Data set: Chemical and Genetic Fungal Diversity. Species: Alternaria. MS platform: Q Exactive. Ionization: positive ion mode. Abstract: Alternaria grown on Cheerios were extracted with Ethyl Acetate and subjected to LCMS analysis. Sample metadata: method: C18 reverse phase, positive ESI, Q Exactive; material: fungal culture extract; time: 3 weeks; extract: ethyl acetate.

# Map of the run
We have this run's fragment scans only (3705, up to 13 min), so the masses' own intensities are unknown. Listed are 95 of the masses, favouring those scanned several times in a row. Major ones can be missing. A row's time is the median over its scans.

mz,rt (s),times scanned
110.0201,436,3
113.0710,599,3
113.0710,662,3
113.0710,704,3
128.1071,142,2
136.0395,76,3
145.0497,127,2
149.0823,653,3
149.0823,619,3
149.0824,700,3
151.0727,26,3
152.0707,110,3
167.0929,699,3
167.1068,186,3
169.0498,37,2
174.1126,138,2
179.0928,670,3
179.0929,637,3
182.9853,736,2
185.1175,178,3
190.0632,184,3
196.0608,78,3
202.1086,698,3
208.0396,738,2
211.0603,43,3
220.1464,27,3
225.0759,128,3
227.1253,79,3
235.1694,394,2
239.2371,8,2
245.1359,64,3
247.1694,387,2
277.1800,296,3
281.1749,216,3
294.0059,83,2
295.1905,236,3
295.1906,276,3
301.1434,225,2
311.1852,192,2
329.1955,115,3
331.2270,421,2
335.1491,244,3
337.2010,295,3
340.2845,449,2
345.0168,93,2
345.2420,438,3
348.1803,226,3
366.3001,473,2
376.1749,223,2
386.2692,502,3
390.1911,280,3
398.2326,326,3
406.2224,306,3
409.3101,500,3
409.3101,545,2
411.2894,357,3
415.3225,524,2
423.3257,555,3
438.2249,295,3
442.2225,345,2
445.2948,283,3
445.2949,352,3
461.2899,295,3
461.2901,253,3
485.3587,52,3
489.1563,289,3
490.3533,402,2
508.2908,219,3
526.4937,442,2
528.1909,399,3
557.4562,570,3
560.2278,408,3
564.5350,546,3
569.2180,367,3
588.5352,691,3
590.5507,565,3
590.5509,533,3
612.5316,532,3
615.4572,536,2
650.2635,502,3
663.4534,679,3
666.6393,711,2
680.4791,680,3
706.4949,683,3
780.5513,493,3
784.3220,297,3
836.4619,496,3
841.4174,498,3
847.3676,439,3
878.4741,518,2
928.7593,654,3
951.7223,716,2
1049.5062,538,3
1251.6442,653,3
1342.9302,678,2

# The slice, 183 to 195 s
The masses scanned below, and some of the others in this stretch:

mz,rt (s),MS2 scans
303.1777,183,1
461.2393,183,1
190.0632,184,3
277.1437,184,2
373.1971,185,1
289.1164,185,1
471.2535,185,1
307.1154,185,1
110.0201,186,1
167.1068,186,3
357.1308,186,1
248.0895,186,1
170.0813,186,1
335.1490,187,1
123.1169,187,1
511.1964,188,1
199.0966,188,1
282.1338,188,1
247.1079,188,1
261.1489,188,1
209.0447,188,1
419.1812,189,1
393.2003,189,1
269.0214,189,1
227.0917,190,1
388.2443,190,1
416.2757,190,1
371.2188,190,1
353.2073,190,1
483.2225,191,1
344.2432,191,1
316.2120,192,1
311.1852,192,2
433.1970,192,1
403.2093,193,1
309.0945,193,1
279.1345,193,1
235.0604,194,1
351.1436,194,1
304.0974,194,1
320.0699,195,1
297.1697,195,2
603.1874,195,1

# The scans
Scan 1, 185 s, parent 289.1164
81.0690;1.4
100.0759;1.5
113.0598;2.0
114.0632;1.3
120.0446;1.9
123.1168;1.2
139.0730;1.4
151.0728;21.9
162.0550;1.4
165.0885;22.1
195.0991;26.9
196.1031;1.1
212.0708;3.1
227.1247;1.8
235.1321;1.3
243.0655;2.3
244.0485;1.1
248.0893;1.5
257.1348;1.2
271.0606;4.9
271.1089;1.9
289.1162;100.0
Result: Tentative composition C13H18N2NaO4+. Another ion of the same compound would help confirm this.
Assigned peaks:
m/z 81.0690 C6H9+
m/z 100.0759 C5H10NO+
m/z 113.0598 C6H9O2+
m/z 120.0446 C7H6NO+
m/z 123.1168 C9H15+
m/z 139.0730 C6H12NaO2+
m/z 151.0728 C7H12NaO2+
m/z 162.0550 C9H8NO2+
m/z 165.0885 C8H14NaO2+
m/z 195.0991 C9H16NaO3+
m/z 212.0708 C13H10NO2+
m/z 248.0893 C11H15NNaO4+
m/z 289.1162 C13H18N2NaO4+ (precursor)

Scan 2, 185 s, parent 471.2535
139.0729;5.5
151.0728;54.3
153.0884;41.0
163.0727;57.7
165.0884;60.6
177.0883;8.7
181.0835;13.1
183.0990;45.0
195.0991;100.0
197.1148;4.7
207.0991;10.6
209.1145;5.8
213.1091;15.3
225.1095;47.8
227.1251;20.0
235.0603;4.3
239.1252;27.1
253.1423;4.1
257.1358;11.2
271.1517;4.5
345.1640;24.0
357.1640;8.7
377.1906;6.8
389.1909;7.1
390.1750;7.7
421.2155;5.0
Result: Unassigned.

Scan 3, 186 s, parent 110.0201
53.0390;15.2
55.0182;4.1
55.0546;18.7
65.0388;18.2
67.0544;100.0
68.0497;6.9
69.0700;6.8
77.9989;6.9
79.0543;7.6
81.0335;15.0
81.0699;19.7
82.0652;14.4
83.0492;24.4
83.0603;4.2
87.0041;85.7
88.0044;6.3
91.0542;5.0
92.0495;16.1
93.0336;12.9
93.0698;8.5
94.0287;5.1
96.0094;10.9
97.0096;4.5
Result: Low-mass fragments fit 65.0388 C5H5+.

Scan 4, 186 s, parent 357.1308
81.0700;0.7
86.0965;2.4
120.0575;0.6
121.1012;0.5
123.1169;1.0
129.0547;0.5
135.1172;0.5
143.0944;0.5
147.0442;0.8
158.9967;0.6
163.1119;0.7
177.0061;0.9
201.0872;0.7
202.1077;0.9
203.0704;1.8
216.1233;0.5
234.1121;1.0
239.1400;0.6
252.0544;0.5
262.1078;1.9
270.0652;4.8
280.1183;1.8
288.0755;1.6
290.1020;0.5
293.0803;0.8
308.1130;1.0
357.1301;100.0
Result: Low-mass fragments fit 163.1119 C11H15O+, 135.1172 C10H15+, 129.0547 C6H9O3+, 123.1169 C9H15+, 121.1012 C9H13+, 86.0965 C5H12N+, 81.0700 C6H9+.

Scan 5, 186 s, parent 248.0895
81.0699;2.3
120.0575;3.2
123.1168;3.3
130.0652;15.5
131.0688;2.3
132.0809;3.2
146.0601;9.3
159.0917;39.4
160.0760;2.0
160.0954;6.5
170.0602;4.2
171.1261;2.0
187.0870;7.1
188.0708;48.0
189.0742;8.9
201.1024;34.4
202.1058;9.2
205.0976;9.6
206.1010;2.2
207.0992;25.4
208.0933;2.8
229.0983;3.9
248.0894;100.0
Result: Tentative composition C11H15NNaO4+. This scan alone may not settle the call.

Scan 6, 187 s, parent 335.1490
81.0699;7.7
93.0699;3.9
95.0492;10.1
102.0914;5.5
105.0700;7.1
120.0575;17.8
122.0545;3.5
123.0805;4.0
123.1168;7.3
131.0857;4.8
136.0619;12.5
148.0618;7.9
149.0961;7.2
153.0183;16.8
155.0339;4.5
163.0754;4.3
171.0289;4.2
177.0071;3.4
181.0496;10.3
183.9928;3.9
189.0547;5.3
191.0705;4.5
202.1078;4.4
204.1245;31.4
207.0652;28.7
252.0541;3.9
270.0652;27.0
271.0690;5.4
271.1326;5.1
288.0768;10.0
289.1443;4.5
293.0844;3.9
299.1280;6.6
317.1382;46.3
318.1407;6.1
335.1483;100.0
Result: C18H23O6+; most likely C18H22O6 as [M+H]+. No structure assigned.
Assigned peaks:
m/z 81.0699 C6H9+
m/z 93.0699 C7H9+
m/z 95.0492 C6H7O+
m/z 105.0700 C8H9+
m/z 120.0575 C8H8O+•
m/z 123.0805 C8H11O+
m/z 123.1168 C9H15+
m/z 131.0857 C10H11+
m/z 149.0961 C10H13O+
m/z 153.0183 C7H5O4+
m/z 155.0339 C7H7O4+
m/z 163.0754 C10H11O2+
m/z 171.0289 C7H7O5+
m/z 181.0496 C9H9O4+
m/z 189.0547 C11H9O3+
m/z 191.0705 C11H11O3+
m/z 207.0652 C11H11O4+
m/z 271.1326 C17H19O3+
m/z 289.1443 C17H21O4+
m/z 299.1280 C18H19O4+
m/z 317.1382 C18H21O5+
m/z 335.1483 C18H23O6+ (precursor)

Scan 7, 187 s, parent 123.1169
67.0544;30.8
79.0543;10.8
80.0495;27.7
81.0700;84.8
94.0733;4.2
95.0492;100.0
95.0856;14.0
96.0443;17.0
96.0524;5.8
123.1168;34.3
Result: The ion is C9H15+.

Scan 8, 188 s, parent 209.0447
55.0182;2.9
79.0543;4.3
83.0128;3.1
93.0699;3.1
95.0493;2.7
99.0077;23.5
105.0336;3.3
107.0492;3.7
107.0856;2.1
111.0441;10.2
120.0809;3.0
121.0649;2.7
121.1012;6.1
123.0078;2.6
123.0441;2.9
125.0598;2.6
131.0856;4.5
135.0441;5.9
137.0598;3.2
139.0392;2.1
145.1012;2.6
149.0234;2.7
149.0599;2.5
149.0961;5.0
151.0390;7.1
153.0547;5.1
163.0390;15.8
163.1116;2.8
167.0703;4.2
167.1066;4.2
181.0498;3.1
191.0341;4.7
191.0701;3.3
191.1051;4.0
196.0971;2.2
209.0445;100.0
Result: Precursor ion composition C10H9O5+; no structure assigned.
Assigned peaks:
m/z 55.0182 C3H3O+
m/z 79.0543 C6H7+
m/z 83.0128 C4H3O2+
m/z 93.0699 C7H9+
m/z 95.0493 C6H7O+
m/z 99.0077 C4H3O3+
m/z 105.0336 C7H5O+
m/z 107.0492 C7H7O+
m/z 111.0441 C6H7O2+
m/z 121.0649 C8H9O+
m/z 123.0441 C7H7O2+
m/z 125.0598 C7H9O2+
m/z 135.0441 C8H7O2+
m/z 137.0598 C8H9O2+
m/z 139.0392 C7H7O3+
m/z 149.0234 C8H5O3+
m/z 151.0390 C8H7O3+
m/z 153.0547 C8H9O3+
m/z 163.0390 C9H7O3+
m/z 181.0498 C9H9O4+
m/z 191.0341 C10H7O4+
m/z 209.0445 C10H9O5+ (precursor)

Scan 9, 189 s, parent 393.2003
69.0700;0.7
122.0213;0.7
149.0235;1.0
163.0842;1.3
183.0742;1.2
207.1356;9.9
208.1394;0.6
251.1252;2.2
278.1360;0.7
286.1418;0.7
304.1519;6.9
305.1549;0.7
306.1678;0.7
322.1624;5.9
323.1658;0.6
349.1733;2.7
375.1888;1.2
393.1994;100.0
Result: Tentative composition C18H30N2NaO6+.
Assigned peaks:
m/z 69.0700 C5H9+
m/z 122.0213 C4H5NNaO2+
m/z 149.0235 C8H5O3+
m/z 163.0842 C7H12N2NaO+
m/z 183.0742 C6H12N2NaO3+
m/z 207.1356 C11H20NaO2+
m/z 251.1252 C12H20NaO4+
m/z 278.1360 C13H21NNaO4+
m/z 286.1418 C15H21NNaO3+
m/z 304.1519 C15H23NNaO4+
m/z 306.1678 C15H25NNaO4+
m/z 322.1624 C15H25NNaO5+
m/z 349.1733 C16H26N2NaO5+
m/z 375.1888 C18H28N2NaO5+
m/z 393.1994 C18H30N2NaO6+ (precursor)

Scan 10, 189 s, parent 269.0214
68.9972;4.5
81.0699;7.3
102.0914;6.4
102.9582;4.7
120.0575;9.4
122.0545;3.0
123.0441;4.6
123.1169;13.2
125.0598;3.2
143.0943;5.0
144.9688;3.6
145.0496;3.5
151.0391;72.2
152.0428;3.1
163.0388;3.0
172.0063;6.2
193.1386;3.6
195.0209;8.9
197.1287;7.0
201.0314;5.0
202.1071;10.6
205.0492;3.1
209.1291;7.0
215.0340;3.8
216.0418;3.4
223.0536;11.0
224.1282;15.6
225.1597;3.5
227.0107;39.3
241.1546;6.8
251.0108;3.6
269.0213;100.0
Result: C12H10ClO5+; most likely C12H9ClO5 as [M+H]+. No structure assigned.
Assigned peaks:
m/z 68.9972 C3HO2+
m/z 102.9582 C3ClO2+
m/z 120.0575 C8H8O+•
m/z 123.0441 C7H7O2+
m/z 144.9688 C5H2ClO3+
m/z 151.0391 C8H7O3+
m/z 163.0388 C9H7O3+
m/z 195.0209 C10H8ClO2+
m/z 205.0492 C11H9O4+
m/z 215.0340 C12H7O4+
m/z 227.0107 C10H8ClO4+
m/z 251.0108 C12H8ClO4+
m/z 269.0213 C12H10ClO5+ (precursor)

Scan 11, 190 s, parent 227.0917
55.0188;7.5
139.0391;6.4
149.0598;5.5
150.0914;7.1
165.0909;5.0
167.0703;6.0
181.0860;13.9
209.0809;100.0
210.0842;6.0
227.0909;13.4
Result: C11H15O5+; most likely C11H14O5 as [M+H]+. No structure assigned. Class: Pyrans.
Assigned peaks:
m/z 55.0188 C3H3O+
m/z 139.0391 C7H7O3+
m/z 149.0598 C9H9O2+
m/z 165.0909 C10H13O2+
m/z 167.0703 C9H11O3+
m/z 181.0860 C10H13O3+
m/z 209.0809 C11H13O4+
m/z 227.0909 C11H15O5+ (precursor)

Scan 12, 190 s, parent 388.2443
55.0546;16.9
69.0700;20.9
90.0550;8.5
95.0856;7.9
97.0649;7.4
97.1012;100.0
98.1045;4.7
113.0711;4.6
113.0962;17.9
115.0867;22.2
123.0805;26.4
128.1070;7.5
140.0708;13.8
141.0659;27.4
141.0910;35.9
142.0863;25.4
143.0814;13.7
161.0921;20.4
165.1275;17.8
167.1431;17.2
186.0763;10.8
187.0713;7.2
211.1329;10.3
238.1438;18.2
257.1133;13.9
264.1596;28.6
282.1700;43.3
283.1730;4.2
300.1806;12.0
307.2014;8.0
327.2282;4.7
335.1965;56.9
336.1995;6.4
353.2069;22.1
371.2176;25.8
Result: C18H34N3O6+; most likely C18H30N2O6 as [M+NH4]+. No structure assigned.
Assigned peaks:
m/z 55.0546 C4H7+
m/z 69.0700 C5H9+
m/z 90.0550 C3H8NO2+
m/z 95.0856 C7H11+
m/z 97.0649 C6H9O+
m/z 97.1012 C7H13+
m/z 113.0711 C5H9N2O+
m/z 113.0962 C7H13O+
m/z 115.0867 C5H11N2O+
m/z 123.0805 C8H11O+
m/z 128.1070 C7H14NO+
m/z 140.0708 C7H10NO2+
m/z 141.0659 C6H9N2O2+
m/z 141.0910 C8H13O2+
m/z 142.0863 C7H12NO2+
m/z 143.0814 C6H11N2O2+
m/z 161.0921 C6H13N2O3+
m/z 165.1275 C11H17O+
m/z 167.1431 C11H19O+
m/z 186.0763 C8H12NO4+
m/z 187.0713 C7H11N2O4+
m/z 211.1329 C12H19O3+
m/z 238.1438 C13H20NO3+
m/z 257.1133 C11H17N2O5+
m/z 264.1596 C15H22NO3+
m/z 282.1700 C15H24NO4+
m/z 300.1806 C15H26NO5+
m/z 307.2014 C17H27N2O3+
m/z 327.2282 C17H31N2O4+
m/z 335.1965 C18H27N2O4+
m/z 353.2069 C18H29N2O5+
m/z 371.2176 C18H31N2O6+

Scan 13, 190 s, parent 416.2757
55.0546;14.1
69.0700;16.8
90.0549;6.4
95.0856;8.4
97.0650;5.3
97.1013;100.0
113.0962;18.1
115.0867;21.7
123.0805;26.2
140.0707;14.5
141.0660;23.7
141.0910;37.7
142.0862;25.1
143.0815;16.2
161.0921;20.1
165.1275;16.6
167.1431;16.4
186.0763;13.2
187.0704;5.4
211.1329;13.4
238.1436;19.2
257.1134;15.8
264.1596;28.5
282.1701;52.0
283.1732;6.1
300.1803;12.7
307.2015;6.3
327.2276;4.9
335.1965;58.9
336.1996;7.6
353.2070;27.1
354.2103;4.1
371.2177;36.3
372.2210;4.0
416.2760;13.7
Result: Ranked ion formulas (unconfirmed): C20H38N3O6+, score 0.53. Top candidate: [M+H]+ of C20H37N3O6. Assuming C20H38N3O6+: assigned product ions: 371.2177 C18H31N2O6+, 353.2070 C18H29N2O5+, 335.1965 C18H27N2O4+, 327.2276 C17H31N2O4+, 307.2015 C17H27N2O3+, 300.1803 C15H26NO5+, 282.1701 C15H24NO4+, 257.1134 C11H17N2O5+, 238.1436 C13H20NO3+, 211.1329 C12H19O3+, 186.0763 C8H12NO4+, 167.1431 C11H19O+, 165.1275 C11H17O+, 161.0921 C6H13N2O3+, 143.0815 C6H11N2O2+, 142.0862 C7H12NO2+, 141.0910 C8H13O2+, 141.0660 C6H9N2O2+, 140.0707 C7H10NO2+, 123.0805 C8H11O+, 115.0867 C5H11N2O+, 113.0962 C7H13O+, 97.1013 C7H13+, 97.0650 C6H9O+, 95.0856 C7H11+, 90.0549 C3H8NO2+, 69.0700 C5H9+, 55.0546 C4H7+. Mass differences fit C2H7N to 371.2177.

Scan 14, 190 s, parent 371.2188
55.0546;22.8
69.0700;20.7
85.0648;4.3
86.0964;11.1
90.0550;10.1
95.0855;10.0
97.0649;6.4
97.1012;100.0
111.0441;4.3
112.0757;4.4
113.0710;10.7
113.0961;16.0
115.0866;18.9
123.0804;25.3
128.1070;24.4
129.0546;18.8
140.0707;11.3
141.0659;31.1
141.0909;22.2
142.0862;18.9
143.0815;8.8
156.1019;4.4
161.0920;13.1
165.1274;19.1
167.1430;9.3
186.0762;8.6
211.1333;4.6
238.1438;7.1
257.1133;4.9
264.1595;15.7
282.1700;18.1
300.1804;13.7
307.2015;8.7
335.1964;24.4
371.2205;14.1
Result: Elutes with scan 12, and together they fit one molecule, C18H30N2O6, as [M+NH4]+ there and [M+H]+ here. That would make the ion C18H31N2O6+.
Assigned peaks:
m/z 55.0546 C4H7+
m/z 69.0700 C5H9+
m/z 85.0648 C5H9O+
m/z 86.0964 C5H12N+
m/z 90.0550 C3H8NO2+
m/z 95.0855 C7H11+
m/z 97.0649 C6H9O+
m/z 97.1012 C7H13+
m/z 111.0441 C6H7O2+
m/z 112.0757 C6H10NO+
m/z 113.0710 C5H9N2O+
m/z 113.0961 C7H13O+
m/z 115.0866 C5H11N2O+
m/z 123.0804 C8H11O+
m/z 128.1070 C7H14NO+
m/z 129.0546 C6H9O3+
m/z 140.0707 C7H10NO2+
m/z 141.0659 C6H9N2O2+
m/z 141.0909 C8H13O2+
m/z 142.0862 C7H12NO2+
m/z 143.0815 C6H11N2O2+
m/z 156.1019 C8H14NO2+
m/z 161.0920 C6H13N2O3+
m/z 165.1274 C11H17O+
m/z 167.1430 C11H19O+
m/z 186.0762 C8H12NO4+
m/z 211.1333 C12H19O3+
m/z 238.1438 C13H20NO3+
m/z 257.1133 C11H17N2O5+
m/z 264.1595 C15H22NO3+
m/z 282.1700 C15H24NO4+
m/z 300.1804 C15H26NO5+
m/z 307.2015 C17H27N2O3+
m/z 335.1964 C18H27N2O4+
m/z 371.2205 C18H31N2O6+ (precursor)

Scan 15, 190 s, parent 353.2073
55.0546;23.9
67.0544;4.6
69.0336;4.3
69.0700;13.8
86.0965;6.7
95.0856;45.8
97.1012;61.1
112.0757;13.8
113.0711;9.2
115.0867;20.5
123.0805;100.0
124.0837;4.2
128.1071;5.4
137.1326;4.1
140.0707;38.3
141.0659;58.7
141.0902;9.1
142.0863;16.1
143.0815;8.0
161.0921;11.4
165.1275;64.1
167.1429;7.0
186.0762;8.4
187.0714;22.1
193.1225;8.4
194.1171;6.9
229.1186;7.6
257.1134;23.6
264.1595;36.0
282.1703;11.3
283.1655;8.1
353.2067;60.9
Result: Elutes with scan 12, and the two masses fit one molecule, C18H30N2O6, as [M+NH4]+ there and [M+H-H2O]+ here. So this ion is probably C18H29N2O5+.
Assigned peaks:
m/z 55.0546 C4H7+
m/z 67.0544 C5H7+
m/z 69.0336 C4H5O+
m/z 69.0700 C5H9+
m/z 86.0965 C5H12N+
m/z 95.0856 C7H11+
m/z 97.1012 C7H13+
m/z 112.0757 C6H10NO+
m/z 113.0711 C5H9N2O+
m/z 115.0867 C5H11N2O+
m/z 123.0805 C8H11O+
m/z 128.1071 C7H14NO+
m/z 137.1326 C10H17+
m/z 140.0707 C7H10NO2+
m/z 141.0659 C6H9N2O2+
m/z 141.0902 C8H13O2+
m/z 142.0863 C7H12NO2+
m/z 143.0815 C6H11N2O2+
m/z 161.0921 C6H13N2O3+
m/z 165.1275 C11H17O+
m/z 167.1429 C11H19O+
m/z 186.0762 C8H12NO4+
m/z 187.0714 C7H11N2O4+
m/z 193.1225 C12H17O2+
m/z 194.1171 C11H16NO2+
m/z 229.1186 C10H17N2O4+
m/z 257.1134 C11H17N2O5+
m/z 264.1595 C15H22NO3+
m/z 282.1703 C15H24NO4+
m/z 283.1655 C14H23N2O4+
m/z 353.2067 C18H29N2O5+ (precursor)

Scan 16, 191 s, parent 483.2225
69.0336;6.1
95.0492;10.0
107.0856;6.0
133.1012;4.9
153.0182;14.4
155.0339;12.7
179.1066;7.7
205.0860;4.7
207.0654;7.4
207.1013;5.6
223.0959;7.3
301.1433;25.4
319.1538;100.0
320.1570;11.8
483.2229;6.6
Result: Tentative composition C24H35O10+.
Assigned peaks:
m/z 69.0336 C4H5O+
m/z 95.0492 C6H7O+
m/z 107.0856 C8H11+
m/z 133.1012 C10H13+
m/z 153.0182 C7H5O4+
m/z 155.0339 C7H7O4+
m/z 179.1066 C11H15O2+
m/z 205.0860 C12H13O3+
m/z 207.0654 C11H11O4+
m/z 207.1013 C12H15O3+
m/z 223.0959 C12H15O4+
m/z 301.1433 C18H21O4+
m/z 319.1538 C18H23O5+
m/z 483.2229 C24H35O10+ (precursor)

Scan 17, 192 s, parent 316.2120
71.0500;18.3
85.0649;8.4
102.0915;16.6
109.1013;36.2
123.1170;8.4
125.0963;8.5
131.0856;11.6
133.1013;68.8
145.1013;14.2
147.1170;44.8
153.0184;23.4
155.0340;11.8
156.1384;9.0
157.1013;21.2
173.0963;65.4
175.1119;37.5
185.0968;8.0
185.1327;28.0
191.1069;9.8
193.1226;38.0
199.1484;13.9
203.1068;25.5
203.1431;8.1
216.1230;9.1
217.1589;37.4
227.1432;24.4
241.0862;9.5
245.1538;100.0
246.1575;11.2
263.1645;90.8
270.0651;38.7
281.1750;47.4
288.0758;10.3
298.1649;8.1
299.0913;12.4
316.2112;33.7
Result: C16H30NO5+; most likely C16H26O5 as [M+NH4]+. No structure assigned.
Assigned peaks:
m/z 71.0500 C4H7O+
m/z 85.0649 C5H9O+
m/z 109.1013 C8H13+
m/z 123.1170 C9H15+
m/z 125.0963 C8H13O+
m/z 131.0856 C10H11+
m/z 133.1013 C10H13+
m/z 145.1013 C11H13+
m/z 147.1170 C11H15+
m/z 153.0184 C7H5O4+
m/z 155.0340 C7H7O4+
m/z 156.1384 C9H18NO+
m/z 157.1013 C12H13+
m/z 173.0963 C12H13O+
m/z 185.0968 C13H13O+
m/z 185.1327 C14H17+
m/z 199.1484 C15H19+
m/z 203.1068 C13H15O2+
m/z 203.1431 C14H19O+
m/z 216.1230 C10H18NO4+
m/z 217.1589 C15H21O+
m/z 227.1432 C16H19O+
m/z 245.1538 C16H21O2+
m/z 263.1645 C16H23O3+
m/z 281.1750 C16H25O4+
m/z 316.2112 C16H30NO5+ (precursor)

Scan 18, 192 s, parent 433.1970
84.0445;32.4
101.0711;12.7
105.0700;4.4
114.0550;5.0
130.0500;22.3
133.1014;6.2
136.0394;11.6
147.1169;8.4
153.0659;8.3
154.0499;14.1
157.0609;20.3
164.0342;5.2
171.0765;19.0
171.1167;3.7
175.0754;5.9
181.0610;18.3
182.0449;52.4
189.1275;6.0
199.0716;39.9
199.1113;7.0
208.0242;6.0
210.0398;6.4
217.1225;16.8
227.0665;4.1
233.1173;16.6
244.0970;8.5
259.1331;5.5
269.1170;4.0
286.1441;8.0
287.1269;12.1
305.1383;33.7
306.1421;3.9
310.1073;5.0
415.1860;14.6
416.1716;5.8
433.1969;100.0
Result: C22H29N2O7+; most likely C22H28N2O7 as [M+H]+. No structure assigned. Class: Carboxylic acids and derivatives.
Assigned peaks:
m/z 84.0445 C4H6NO+
m/z 101.0711 C4H9N2O+
m/z 105.0700 C8H9+
m/z 114.0550 C5H8NO2+
m/z 130.0500 C5H8NO3+
m/z 133.1014 C10H13+
m/z 136.0394 C7H6NO2+
m/z 147.1169 C11H15+
m/z 153.0659 C7H9N2O2+
m/z 154.0499 C7H8NO3+
m/z 157.0609 C6H9N2O3+
m/z 164.0342 C8H6NO3+
m/z 171.0765 C7H11N2O3+
m/z 171.1167 C13H15+
m/z 175.0754 C11H11O2+
m/z 181.0610 C8H9N2O3+
m/z 182.0449 C8H8NO4+
m/z 189.1275 C13H17O+
m/z 199.0716 C8H11N2O4+
m/z 199.1113 C14H15O+
m/z 208.0242 C9H6NO5+
m/z 210.0398 C9H8NO5+
m/z 217.1225 C14H17O2+
m/z 227.0665 C9H11N2O5+
m/z 233.1173 C14H17O3+
m/z 244.0970 C14H14NO3+
m/z 259.1331 C16H19O3+
m/z 269.1170 C17H17O3+
m/z 286.1441 C17H20NO3+
m/z 305.1383 C17H21O5+
m/z 415.1860 C22H27N2O6+
m/z 416.1716 C22H26NO7+
m/z 433.1969 C22H29N2O7+ (precursor)

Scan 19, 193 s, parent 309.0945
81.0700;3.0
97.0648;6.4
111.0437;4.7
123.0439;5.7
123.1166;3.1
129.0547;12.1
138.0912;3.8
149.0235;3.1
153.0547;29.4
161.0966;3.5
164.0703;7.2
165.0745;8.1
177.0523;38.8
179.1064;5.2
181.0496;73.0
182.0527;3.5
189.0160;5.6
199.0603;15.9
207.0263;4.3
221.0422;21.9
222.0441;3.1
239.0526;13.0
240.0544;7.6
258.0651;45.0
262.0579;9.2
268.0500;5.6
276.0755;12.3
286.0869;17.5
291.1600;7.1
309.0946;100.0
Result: C13H18NaO7+; most likely C13H18O7 as [M+Na]+. No structure assigned.
Assigned peaks:
m/z 81.0700 C6H9+
m/z 97.0648 C6H9O+
m/z 111.0437 C6H7O2+
m/z 123.0439 C7H7O2+
m/z 123.1166 C9H15+
m/z 129.0547 C6H9O3+
m/z 149.0235 C8H5O3+
m/z 153.0547 C8H9O3+
m/z 161.0966 C11H13O+
m/z 177.0523 C8H10NaO3+
m/z 179.1064 C11H15O2+
m/z 181.0496 C9H9O4+
m/z 189.0160 C8H6NaO4+
m/z 199.0603 C9H11O5+
m/z 207.0263 C8H8NaO5+
m/z 221.0422 C9H10NaO5+
m/z 239.0526 C9H12NaO6+
m/z 309.0946 C13H18NaO7+ (precursor)

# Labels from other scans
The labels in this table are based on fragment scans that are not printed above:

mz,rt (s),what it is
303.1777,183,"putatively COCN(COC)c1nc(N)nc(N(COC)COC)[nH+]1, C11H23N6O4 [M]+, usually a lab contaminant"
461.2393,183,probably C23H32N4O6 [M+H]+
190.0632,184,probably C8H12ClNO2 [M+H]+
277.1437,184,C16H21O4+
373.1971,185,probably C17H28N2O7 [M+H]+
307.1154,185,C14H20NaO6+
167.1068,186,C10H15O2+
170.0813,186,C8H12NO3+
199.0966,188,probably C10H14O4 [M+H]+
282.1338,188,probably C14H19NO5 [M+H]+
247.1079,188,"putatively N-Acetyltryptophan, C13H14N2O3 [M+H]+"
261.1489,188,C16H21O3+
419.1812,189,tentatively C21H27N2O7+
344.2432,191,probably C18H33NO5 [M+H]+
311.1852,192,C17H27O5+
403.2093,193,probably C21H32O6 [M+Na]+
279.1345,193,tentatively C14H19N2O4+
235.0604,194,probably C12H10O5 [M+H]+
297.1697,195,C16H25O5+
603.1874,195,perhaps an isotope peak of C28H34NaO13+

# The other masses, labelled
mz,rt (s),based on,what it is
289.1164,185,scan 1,tentatively C13H18N2NaO4+
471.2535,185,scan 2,unlabelled
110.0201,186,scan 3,unlabelled
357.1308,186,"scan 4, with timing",probably [M+Na]+ of the molecule that gives 335.1490 (C18H22O6)
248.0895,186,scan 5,tentatively C11H15NNaO4+
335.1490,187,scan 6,probably C18H22O6 [M+H]+
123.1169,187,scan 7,probably C9H15+
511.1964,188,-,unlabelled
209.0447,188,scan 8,C10H9O5+
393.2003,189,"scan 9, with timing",probably [M+Na]+ of the molecule that gives 388.2443 (C18H30N2O6)
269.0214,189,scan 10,probably C12H9ClO5 [M+H]+
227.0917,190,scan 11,probably C11H14O5 [M+H]+
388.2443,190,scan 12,probably C18H30N2O6 [M+NH4]+
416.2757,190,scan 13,unlabelled
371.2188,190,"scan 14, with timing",probably [M+H]+ of the molecule that gives 388.2443 (C18H30N2O6)
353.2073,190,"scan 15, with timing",probably [M+H-H2O]+ of the molecule that gives 388.2443 (C18H30N2O6)
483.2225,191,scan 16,tentatively C24H35O10+
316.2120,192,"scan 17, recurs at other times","probably C16H26O5 [M+NH4]+ (perhaps background, or a peak's tail)"
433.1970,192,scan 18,probably C22H28N2O7 [M+H]+
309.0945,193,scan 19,probably C13H18O7 [M+Na]+
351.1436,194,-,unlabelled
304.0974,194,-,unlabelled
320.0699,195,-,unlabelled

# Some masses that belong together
- At 187 s, 2 masses probably come from one molecule, C18H22O6: 335.1490 [M+H]+ and 357.1308 [M+Na]+.
- At 190 s, 4 masses probably come from one molecule, C18H30N2O6: 388.2443 [M+NH4]+, 371.2188 [M+H]+, 393.2003 [M+Na]+ and 353.2073 [M+H-H2O]+.